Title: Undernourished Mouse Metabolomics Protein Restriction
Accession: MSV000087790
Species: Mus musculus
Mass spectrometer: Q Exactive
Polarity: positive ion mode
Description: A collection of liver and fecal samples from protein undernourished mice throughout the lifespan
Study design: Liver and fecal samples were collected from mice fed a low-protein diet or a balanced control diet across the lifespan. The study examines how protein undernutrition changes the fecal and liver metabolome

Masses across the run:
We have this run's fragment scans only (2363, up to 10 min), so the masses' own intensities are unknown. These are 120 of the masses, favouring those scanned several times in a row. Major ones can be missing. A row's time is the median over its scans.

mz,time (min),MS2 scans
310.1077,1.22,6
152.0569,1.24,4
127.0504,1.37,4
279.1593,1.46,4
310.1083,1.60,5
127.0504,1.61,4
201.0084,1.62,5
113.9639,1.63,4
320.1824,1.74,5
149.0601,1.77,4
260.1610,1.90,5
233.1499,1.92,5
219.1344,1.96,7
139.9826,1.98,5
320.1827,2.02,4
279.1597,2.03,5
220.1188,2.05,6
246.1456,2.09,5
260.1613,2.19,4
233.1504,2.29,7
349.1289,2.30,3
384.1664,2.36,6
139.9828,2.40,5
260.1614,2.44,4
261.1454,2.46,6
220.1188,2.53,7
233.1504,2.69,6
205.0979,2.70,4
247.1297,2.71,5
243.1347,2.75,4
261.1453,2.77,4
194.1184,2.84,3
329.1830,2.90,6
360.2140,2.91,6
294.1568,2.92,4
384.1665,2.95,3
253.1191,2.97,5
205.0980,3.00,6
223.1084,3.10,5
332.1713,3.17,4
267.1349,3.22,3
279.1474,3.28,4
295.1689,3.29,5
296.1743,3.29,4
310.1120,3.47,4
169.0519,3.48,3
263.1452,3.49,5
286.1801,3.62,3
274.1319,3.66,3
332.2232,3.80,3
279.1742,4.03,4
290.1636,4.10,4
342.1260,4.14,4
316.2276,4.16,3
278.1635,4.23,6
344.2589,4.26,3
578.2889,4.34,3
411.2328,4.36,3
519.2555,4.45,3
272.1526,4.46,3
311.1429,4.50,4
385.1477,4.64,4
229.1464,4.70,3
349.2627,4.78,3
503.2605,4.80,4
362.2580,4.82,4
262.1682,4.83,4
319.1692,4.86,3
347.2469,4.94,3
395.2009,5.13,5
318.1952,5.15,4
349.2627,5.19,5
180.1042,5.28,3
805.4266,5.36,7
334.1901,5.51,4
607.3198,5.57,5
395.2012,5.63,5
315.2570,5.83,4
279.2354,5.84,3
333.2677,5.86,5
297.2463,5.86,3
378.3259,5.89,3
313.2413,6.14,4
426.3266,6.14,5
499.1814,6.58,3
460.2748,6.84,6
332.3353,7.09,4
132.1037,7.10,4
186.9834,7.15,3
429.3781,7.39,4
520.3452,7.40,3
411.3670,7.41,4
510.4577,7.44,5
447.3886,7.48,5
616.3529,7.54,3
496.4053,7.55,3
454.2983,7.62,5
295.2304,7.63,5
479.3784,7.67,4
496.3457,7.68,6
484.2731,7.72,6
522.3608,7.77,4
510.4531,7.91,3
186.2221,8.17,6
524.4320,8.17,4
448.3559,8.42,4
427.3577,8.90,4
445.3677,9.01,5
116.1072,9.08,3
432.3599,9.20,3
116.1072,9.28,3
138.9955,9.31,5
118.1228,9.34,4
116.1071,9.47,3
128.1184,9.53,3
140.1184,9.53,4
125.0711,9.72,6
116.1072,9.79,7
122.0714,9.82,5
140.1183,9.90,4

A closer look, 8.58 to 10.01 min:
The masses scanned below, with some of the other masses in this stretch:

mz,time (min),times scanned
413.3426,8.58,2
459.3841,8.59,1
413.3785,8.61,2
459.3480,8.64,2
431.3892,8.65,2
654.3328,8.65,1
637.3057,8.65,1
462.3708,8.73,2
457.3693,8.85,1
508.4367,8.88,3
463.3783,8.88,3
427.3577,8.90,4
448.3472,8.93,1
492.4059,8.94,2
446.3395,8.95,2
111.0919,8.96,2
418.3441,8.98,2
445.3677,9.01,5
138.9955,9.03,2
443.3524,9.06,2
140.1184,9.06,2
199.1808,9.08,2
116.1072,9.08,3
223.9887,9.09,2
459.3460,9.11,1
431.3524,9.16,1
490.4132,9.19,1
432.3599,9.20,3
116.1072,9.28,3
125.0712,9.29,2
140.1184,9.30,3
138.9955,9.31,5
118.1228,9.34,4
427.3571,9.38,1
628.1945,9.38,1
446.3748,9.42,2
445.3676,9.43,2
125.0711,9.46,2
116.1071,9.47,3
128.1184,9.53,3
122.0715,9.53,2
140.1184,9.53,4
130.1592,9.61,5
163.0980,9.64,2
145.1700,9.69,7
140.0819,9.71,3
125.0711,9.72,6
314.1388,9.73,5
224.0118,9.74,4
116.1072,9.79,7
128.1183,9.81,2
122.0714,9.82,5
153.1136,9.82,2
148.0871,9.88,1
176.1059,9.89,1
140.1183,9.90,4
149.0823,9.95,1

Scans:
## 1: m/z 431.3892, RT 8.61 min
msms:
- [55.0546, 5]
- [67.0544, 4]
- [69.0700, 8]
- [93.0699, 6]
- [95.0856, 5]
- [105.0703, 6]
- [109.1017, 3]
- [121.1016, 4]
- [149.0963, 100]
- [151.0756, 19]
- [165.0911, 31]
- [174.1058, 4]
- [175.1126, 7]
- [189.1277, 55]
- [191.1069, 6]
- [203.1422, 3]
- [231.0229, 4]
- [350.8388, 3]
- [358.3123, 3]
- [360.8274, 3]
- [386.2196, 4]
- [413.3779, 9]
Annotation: Composition C29H51O2+; not identified further. Class: Prenol lipids.
Peak assignments: 413.3779 = C29H49O+ (H2O lost) | 191.1069 = C12H15O2+ | 189.1277 = C13H17O+ | 175.1126 = C12H15O+ | 165.0911 = C10H13O2+ | 151.0756 = C9H11O2+ | 149.0963 = C10H13O+ | 121.1016 = C9H13+ | 105.0703 = C8H9+ | 95.0856 = C7H11+ | 93.0699 = C7H9+ | 69.0700 = C5H9+ | 55.0546 = C4H7+

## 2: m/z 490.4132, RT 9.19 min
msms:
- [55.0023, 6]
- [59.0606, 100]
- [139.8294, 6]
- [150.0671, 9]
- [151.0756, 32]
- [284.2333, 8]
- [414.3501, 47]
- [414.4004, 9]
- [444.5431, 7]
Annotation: Ranked ion formulas (unconfirmed): C28H52N5O2+, score 0.56. The first would be C28H51N5O2 as [M+H]+. If C28H52N5O2+: assigned ions: 414.3501 C26H44N3O+, 284.2333 C15H30N3O2+, 151.0756 C9H11O2+, 150.0671 C7H8N3O+, 59.0606 C2H7N2+. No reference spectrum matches.

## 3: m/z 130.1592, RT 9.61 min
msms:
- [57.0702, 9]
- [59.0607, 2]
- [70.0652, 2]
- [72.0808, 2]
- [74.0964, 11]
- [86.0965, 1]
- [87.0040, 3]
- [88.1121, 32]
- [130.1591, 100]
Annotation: Composition C8H20N+; not identified further. Class: Organonitrogen compounds.
Peak assignments: 130.1591 = C8H20N+ (precursor) | 88.1121 = C5H14N+ (C3H6 lost) | 74.0964 = C4H12N+ (C4H8 lost) | 72.0808 = C4H10N+ (C4H10 lost) | 57.0702 = C4H9+ (C4H11N lost)

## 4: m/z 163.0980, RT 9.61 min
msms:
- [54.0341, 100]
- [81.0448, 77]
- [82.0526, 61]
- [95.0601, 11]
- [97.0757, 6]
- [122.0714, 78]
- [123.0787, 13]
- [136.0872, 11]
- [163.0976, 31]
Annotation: Composition C8H11N4+; not identified further.
Peak assignments: 163.0976 = C8H11N4+ (precursor) | 136.0872 = C7H10N3+ (HCN lost) | 122.0714 = C6H8N3+ (C2H3N lost) | 97.0757 = C5H9N2+ (C3H2N2 lost) | 95.0601 = C5H7N2+ (C3H4N2 lost) | 81.0448 = C4H5N2+ (C4H6N2 lost) | 54.0341 = C3H4N+

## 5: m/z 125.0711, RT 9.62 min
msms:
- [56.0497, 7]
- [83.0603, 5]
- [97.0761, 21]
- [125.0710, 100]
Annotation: C6H9N2O+; most likely C6H8N2O as [M+H]+. No structure assigned.
Peak assignments: 125.0710 = C6H9N2O+ (precursor) | 97.0761 = C5H9N2+ (CO lost) | 83.0603 = C4H7N2+ (C2H2O lost) | 56.0497 = C3H6N+ (C3H3NO lost)

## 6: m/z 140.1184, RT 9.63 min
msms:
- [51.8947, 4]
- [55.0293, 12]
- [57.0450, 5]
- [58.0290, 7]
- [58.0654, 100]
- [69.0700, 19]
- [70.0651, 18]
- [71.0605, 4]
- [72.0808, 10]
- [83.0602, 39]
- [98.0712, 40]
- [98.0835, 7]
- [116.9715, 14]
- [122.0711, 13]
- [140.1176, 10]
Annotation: C7H14N3+; most likely C7H13N3 as [M+H]+. No structure assigned.
Peak assignments: 140.1176 = C7H14N3+ (precursor) | 98.0712 = C4H8N3+ (C3H6 lost) | 83.0602 = C4H7N2+ (C3H7N lost) | 72.0808 = C4H10N+ (C3H4N2 lost) | 71.0605 = C3H7N2+ (C4H7N lost) | 70.0651 = C4H8N+ (C3H6N2 lost) | 69.0700 = C5H9+ (C2H5N3 lost) | 58.0654 = C3H8N+ (C4H6N2 lost) | 57.0450 = C2H5N2+ (C5H9N lost) | 55.0293 = C2H3N2+ (C5H11N lost)
Structure candidates for C7H13N3 [M+H]+, most likely first: Triazabicyclodecene, C1CN=C2NCCCN2C1: 0.23 | none of these: 0.77

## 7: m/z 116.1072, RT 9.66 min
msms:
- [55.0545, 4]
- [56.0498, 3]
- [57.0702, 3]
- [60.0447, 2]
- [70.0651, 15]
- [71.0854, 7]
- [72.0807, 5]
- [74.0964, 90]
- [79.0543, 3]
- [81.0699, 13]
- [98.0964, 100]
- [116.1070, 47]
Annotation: Composition C6H14NO+; not identified further.
Peak assignments: 116.1070 = C6H14NO+ (precursor) | 98.0964 = C6H12N+ (H2O lost) | 81.0699 = C6H9+ (H2O + NH3 lost) | 74.0964 = C4H12N+ (C2H2O lost) | 72.0807 = C4H10N+ (C2H4O lost) | 71.0854 = C5H11+ (CH3NO lost) | 70.0651 = C4H8N+ (C2H6O lost)

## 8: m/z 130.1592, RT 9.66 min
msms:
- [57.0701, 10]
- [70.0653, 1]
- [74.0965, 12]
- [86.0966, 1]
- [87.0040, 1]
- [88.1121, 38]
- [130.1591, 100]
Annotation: Composition C8H20N+; not identified further. Class: Organonitrogen compounds.
Peak assignments: 130.1591 = C8H20N+ (precursor) | 88.1121 = C5H14N+ (C3H6 lost) | 74.0965 = C4H12N+ (C4H8 lost) | 57.0701 = C4H9+ (C4H11N lost)

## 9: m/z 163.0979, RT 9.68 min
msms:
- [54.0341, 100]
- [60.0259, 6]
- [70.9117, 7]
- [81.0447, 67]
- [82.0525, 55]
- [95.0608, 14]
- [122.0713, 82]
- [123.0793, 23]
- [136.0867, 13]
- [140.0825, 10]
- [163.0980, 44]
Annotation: Composition C8H11N4+; not identified further.
Peak assignments: 163.0980 = C8H11N4+ (precursor) | 136.0867 = C7H10N3+ (HCN lost) | 122.0713 = C6H8N3+ (C2H3N lost) | 95.0608 = C5H7N2+ (C3H4N2 lost) | 81.0447 = C4H5N2+ (C4H6N2 lost) | 54.0341 = C3H4N+

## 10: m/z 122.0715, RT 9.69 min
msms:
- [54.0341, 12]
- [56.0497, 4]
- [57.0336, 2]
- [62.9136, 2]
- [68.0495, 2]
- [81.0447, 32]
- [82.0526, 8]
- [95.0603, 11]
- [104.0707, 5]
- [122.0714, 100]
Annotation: Composition C6H8N3+; not identified further.
Peak assignments: 122.0714 = C6H8N3+ (precursor) | 95.0603 = C5H7N2+ (HCN lost) | 81.0447 = C4H5N2+ (C2H3N lost) | 68.0495 = C4H6N+ (C2H2N2 lost) | 56.0497 = C3H6N+ (C3H2N2 lost) | 54.0341 = C3H4N+ (C3H4N2 lost)

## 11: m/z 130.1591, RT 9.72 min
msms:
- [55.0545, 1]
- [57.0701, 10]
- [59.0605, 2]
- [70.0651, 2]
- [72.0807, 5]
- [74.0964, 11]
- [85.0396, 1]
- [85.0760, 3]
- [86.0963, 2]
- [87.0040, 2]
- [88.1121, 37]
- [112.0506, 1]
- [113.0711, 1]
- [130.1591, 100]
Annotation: Composition C8H20N+; not identified further. Class: Organonitrogen compounds.
Peak assignments: 130.1591 = C8H20N+ (precursor) | 88.1121 = C5H14N+ (C3H6 lost) | 86.0963 = C5H12N+ (C3H8 lost) | 74.0964 = C4H12N+ (C4H8 lost) | 72.0807 = C4H10N+ (C4H10 lost) | 57.0701 = C4H9+ (C4H11N lost)

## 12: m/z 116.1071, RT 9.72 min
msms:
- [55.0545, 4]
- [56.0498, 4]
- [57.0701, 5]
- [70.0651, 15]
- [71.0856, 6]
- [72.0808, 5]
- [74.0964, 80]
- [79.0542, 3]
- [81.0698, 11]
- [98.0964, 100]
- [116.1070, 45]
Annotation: Composition C6H14NO+; not identified further.
Peak assignments: 116.1070 = C6H14NO+ (precursor) | 98.0964 = C6H12N+ (H2O lost) | 81.0698 = C6H9+ (H2O + NH3 lost) | 74.0964 = C4H12N+ (C2H2O lost) | 72.0808 = C4H10N+ (C2H4O lost) | 71.0856 = C5H11+ (CH3NO lost) | 70.0651 = C4H8N+ (C2H6O lost) | 57.0701 = C4H9+ (C2H5NO lost)

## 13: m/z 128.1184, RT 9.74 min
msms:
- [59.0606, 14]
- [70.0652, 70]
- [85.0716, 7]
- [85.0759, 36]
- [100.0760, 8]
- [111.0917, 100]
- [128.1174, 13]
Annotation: C6H14N3+; most likely C6H13N3 as [M+H]+. No structure assigned.
Peak assignments: 128.1174 = C6H14N3+ (precursor) | 111.0917 = C6H11N2+ (NH3 lost) | 85.0759 = C4H9N2+ (C2H5N lost) | 70.0652 = C4H8N+ (C2H6N2 lost) | 59.0606 = C2H7N2+ (C4H7N lost)
Structure candidates for C6H13N3 [M+H]+, most likely first: 2-(2-methyl-4,5-dihydroimidazol-1-yl)ethanamine, CC1=NCCN1CCN: 0.23 | (2-methyl-1,4,5,6-tetrahydropyrimidin-6-yl)methanamine, CC1=NCCC(CN)N1: 0.06 | 2,6-dimethyl-1,4,5,6-tetrahydropyrimidin-4-amine, CC1=NC(N)CC(C)N1: 0.04 | none of these: 0.67

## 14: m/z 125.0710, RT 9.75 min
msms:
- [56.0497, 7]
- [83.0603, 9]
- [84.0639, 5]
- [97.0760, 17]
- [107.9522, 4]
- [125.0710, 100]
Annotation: Composition C6H9N2O+; not identified further.
Peak assignments: 125.0710 = C6H9N2O+ (precursor) | 97.0760 = C5H9N2+ (CO lost) | 83.0603 = C4H7N2+ (C2H2O lost) | 56.0497 = C3H6N+ (C3H3NO lost)

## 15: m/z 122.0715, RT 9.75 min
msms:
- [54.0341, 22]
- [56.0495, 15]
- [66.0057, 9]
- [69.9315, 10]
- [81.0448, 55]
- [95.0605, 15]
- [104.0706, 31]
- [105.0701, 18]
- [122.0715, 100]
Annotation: Composition C6H8N3+; not identified further.
Peak assignments: 122.0715 = C6H8N3+ (precursor) | 95.0605 = C5H7N2+ (HCN lost) | 81.0448 = C4H5N2+ (C2H3N lost) | 56.0495 = C3H6N+ (C3H2N2 lost) | 54.0341 = C3H4N+ (C3H4N2 lost)

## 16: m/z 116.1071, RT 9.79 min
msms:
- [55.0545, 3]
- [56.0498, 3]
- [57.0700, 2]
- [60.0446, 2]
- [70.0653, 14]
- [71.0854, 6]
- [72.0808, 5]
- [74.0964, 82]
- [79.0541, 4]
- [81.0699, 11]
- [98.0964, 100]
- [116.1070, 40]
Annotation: Composition C6H14NO+; not identified further.
Peak assignments: 116.1070 = C6H14NO+ (precursor) | 98.0964 = C6H12N+ (H2O lost) | 81.0699 = C6H9+ (H2O + NH3 lost) | 74.0964 = C4H12N+ (C2H2O lost) | 72.0808 = C4H10N+ (C2H4O lost) | 71.0854 = C5H11+ (CH3NO lost) | 70.0653 = C4H8N+ (C2H6O lost)

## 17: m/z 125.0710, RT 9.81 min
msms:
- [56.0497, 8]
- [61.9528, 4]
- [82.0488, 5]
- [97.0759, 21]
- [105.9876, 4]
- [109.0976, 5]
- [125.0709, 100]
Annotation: C6H9N2O+; most likely C6H8N2O as [M+H]+. No structure assigned.
Peak assignments: 125.0709 = C6H9N2O+ (precursor) | 97.0759 = C5H9N2+ (CO lost) | 56.0497 = C3H6N+ (C3H3NO lost)
Structure candidates for C6H8N2O [M+H]+, most likely first: 5-ethenyl-2-methyl-4H-pyrazol-3-one, C=CC1=NN(C)C(=O)C1: 0.11 | N,3-dimethyl-5-methylidene-1,2-oxazol-4-imine, C=C1ON=C(C)C1=NC: 0.09 | 2-hydroxy-3,6-dimethylpyrazine, Cc1cnc(C)c(=O)[nH]1: 0.06 | none of these: 0.74

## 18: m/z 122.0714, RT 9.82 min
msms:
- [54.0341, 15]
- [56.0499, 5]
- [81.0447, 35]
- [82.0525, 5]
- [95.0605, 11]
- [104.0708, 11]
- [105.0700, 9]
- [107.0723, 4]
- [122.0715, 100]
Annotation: Composition C6H8N3+; not identified further.
Peak assignments: 122.0715 = C6H8N3+ (precursor) | 95.0605 = C5H7N2+ (HCN lost) | 81.0447 = C4H5N2+ (C2H3N lost) | 56.0499 = C3H6N+ (C3H2N2 lost) | 54.0341 = C3H4N+ (C3H4N2 lost)

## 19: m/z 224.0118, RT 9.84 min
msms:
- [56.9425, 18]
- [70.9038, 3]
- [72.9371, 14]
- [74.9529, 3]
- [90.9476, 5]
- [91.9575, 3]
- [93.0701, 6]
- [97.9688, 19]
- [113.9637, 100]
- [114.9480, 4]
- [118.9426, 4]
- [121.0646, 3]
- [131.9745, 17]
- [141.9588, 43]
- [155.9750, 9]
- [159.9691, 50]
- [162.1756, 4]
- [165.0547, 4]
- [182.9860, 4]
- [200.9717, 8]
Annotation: Likely inorganic or metal-containing ion.

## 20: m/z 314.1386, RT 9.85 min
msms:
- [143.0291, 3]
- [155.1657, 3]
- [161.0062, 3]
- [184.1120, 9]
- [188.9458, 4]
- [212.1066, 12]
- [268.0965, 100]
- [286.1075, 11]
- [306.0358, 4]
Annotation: [M+H]+ of C18H19NO4; best candidate, uncertain: Coumarin 314, CCOC(=O)c1cc2cc3c4c(c2oc1=O)CCCN4CCC3.
Peak assignments: 286.1075 = C16H16NO4+ (C2H4 lost) | 268.0965 = C16H14NO3+ (C2H6O lost) | 212.1066 = C14H14NO+ | 184.1120 = C13H14N+
Structure candidates for C18H19NO4 [M+H]+, most likely first: Coumarin 314, CCOC(=O)c1cc2cc3c4c(c2oc1=O)CCCN4CCC3: 0.52 | none of these: 0.48

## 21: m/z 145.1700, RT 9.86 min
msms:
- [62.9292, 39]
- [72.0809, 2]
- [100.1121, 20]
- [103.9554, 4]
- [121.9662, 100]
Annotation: C8H21N2+; most likely C8H20N2 as [M+H]+. No structure assigned. Much of the strong signal is not assigned to this ion.

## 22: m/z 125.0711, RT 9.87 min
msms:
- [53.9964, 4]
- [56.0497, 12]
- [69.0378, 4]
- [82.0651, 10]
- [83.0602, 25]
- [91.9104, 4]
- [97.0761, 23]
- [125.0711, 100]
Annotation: C6H9N2O+; most likely C6H8N2O as [M+H]+. No structure assigned.
Peak assignments: 125.0711 = C6H9N2O+ (precursor) | 97.0761 = C5H9N2+ (CO lost) | 83.0602 = C4H7N2+ (C2H2O lost) | 82.0651 = C5H8N+ (HNCO lost) | 56.0497 = C3H6N+ (C3H3NO lost) | 53.9964 = C2NO+ (C4H9N lost)

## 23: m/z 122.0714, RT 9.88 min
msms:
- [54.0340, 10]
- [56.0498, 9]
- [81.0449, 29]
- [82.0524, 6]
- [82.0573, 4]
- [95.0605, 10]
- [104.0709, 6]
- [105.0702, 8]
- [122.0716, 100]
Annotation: Composition C6H8N3+; not identified further.
Peak assignments: 122.0716 = C6H8N3+ (precursor) | 95.0605 = C5H7N2+ (HCN lost) | 81.0449 = C4H5N2+ (C2H3N lost) | 56.0498 = C3H6N+ (C3H2N2 lost) | 54.0340 = C3H4N+ (C3H4N2 lost)

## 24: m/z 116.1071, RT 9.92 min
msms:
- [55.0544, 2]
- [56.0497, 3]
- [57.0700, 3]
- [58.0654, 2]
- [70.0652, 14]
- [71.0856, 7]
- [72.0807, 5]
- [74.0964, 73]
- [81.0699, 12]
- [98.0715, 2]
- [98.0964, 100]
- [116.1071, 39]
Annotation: Composition C6H14NO+; not identified further.
Peak assignments: 116.1071 = C6H14NO+ (precursor) | 98.0964 = C6H12N+ (H2O lost) | 81.0699 = C6H9+ (H2O + NH3 lost) | 74.0964 = C4H12N+ (C2H2O lost) | 72.0807 = C4H10N+ (C2H4O lost) | 71.0856 = C5H11+ (CH3NO lost) | 70.0652 = C4H8N+ (C2H6O lost)

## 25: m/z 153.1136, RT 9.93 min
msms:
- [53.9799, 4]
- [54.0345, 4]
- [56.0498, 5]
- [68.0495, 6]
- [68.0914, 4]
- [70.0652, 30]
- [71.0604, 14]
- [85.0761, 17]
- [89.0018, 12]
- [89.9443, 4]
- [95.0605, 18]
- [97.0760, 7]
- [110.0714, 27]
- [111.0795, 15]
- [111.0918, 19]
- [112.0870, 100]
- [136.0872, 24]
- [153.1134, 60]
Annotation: Composition C7H13N4+; not identified further.
Peak assignments: 153.1134 = C7H13N4+ (precursor) | 136.0872 = C7H10N3+ (NH3 lost) | 112.0870 = C5H10N3+ (C2H3N lost) | 111.0918 = C6H11N2+ (CH2N2 lost) | 110.0714 = C5H8N3+ (C2H5N lost) | 97.0760 = C5H9N2+ (C2H4N2 lost) | 95.0605 = C5H7N2+ (C2H6N2 lost) | 85.0761 = C4H9N2+ (C3H4N2 lost) | 71.0604 = C3H7N2+ (C4H6N2 lost) | 70.0652 = C4H8N+ (C3H5N3 lost) | 68.0495 = C4H6N+ (C3H7N3 lost) | 56.0498 = C3H6N+ (C4H7N3 lost) | 54.0345 = C3H4N+ (C4H9N3 lost)

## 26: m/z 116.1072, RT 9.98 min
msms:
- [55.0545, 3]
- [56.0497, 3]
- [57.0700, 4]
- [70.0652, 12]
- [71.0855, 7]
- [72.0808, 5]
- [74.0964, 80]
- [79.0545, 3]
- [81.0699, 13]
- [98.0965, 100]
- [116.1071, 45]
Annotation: Composition C6H14NO+; not identified further.
Peak assignments: 116.1071 = C6H14NO+ (precursor) | 98.0965 = C6H12N+ (H2O lost) | 81.0699 = C6H9+ (H2O + NH3 lost) | 74.0964 = C4H12N+ (C2H2O lost) | 72.0808 = C4H10N+ (C2H4O lost) | 71.0855 = C5H11+ (CH3NO lost) | 70.0652 = C4H8N+ (C2H6O lost) | 57.0700 = C4H9+ (C2H5NO lost)

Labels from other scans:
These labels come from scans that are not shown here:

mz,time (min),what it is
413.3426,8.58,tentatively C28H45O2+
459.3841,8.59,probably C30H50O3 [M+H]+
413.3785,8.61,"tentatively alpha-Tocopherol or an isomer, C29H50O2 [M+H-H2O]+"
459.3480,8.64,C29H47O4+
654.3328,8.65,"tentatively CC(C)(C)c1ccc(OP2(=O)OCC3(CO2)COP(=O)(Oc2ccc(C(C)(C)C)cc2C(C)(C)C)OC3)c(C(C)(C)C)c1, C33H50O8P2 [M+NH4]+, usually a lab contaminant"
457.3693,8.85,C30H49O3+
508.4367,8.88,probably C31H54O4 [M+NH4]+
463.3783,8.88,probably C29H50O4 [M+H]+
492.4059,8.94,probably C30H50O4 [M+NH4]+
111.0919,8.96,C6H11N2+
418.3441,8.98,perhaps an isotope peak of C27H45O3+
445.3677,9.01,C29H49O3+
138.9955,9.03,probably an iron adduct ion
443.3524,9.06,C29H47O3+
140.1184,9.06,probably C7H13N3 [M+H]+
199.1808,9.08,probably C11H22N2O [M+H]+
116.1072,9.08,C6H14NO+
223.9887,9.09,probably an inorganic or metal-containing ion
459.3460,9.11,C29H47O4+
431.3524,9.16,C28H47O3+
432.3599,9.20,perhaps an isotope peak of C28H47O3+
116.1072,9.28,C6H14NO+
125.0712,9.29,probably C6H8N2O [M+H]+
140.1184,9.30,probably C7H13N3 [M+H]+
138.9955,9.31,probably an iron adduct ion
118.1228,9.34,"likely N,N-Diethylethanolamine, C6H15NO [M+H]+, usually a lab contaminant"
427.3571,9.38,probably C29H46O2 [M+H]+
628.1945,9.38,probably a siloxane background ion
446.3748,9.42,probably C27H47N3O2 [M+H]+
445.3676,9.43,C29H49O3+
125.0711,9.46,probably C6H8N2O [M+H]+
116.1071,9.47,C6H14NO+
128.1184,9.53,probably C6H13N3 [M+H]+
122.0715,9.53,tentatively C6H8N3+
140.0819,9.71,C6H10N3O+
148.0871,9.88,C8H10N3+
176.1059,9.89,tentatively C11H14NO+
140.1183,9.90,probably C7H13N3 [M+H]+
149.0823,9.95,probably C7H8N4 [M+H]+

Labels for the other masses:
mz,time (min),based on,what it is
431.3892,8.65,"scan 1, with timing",probably [M+H]+ of the molecule that gives 413.3785 (tentatively alpha-Tocopherol or an isomer)
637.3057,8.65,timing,"probably [M+H]+ of the molecule that gives 654.3328 (C33H50O8P2), usually a lab contaminant"
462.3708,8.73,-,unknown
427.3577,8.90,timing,probably [M+H-2H2O]+ of the molecule that gives 463.3783 (C29H50O4)
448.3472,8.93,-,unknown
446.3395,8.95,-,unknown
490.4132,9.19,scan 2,unknown
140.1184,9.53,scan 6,probably C7H13N3 [M+H]+
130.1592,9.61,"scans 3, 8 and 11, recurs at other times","C8H20N+ (perhaps background, or a peak's tail)"
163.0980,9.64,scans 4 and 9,C8H11N4+
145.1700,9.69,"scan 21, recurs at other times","probably C8H20N2 [M+H]+ (the spectrum may be mixed) (perhaps background, or a peak's tail)"
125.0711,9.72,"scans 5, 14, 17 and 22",probably C6H8N2O [M+H]+
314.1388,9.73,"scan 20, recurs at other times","tentatively Coumarin 314, C18H19NO4 [M+H]+, usually a lab contaminant (perhaps background, or a peak's tail)"
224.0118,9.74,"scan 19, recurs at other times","probably an inorganic or metal-containing ion (perhaps background, or a peak's tail)"
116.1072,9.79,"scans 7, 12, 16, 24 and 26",C6H14NO+
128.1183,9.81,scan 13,probably C6H13N3 [M+H]+
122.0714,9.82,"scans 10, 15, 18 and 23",C6H8N3+
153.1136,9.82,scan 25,C7H13N4+

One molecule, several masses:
- At 8.61 min, 2 masses probably come from one molecule, tentatively alpha-Tocopherol or an isomer (C29H50O2): 413.3785 [M+H-H2O]+ and 431.3892 [M+H]+.
- At 8.65 min, 2 masses probably come from one molecule, tentatively CC(C)(C)c1ccc(OP2(=O)OCC3(CO2)COP(=O)(Oc2ccc(C(C)(C)C)cc2C(C)(C)C)OC3)c(C(C)(C)C)c1 (C33H50O8P2), usually a lab contaminant: 654.3328 [M+NH4]+ and 637.3057 [M+H]+.
- At 8.88 min, 2 masses probably come from one molecule, C29H50O4: 463.3783 [M+H]+ and 427.3577 [M+H-2H2O]+.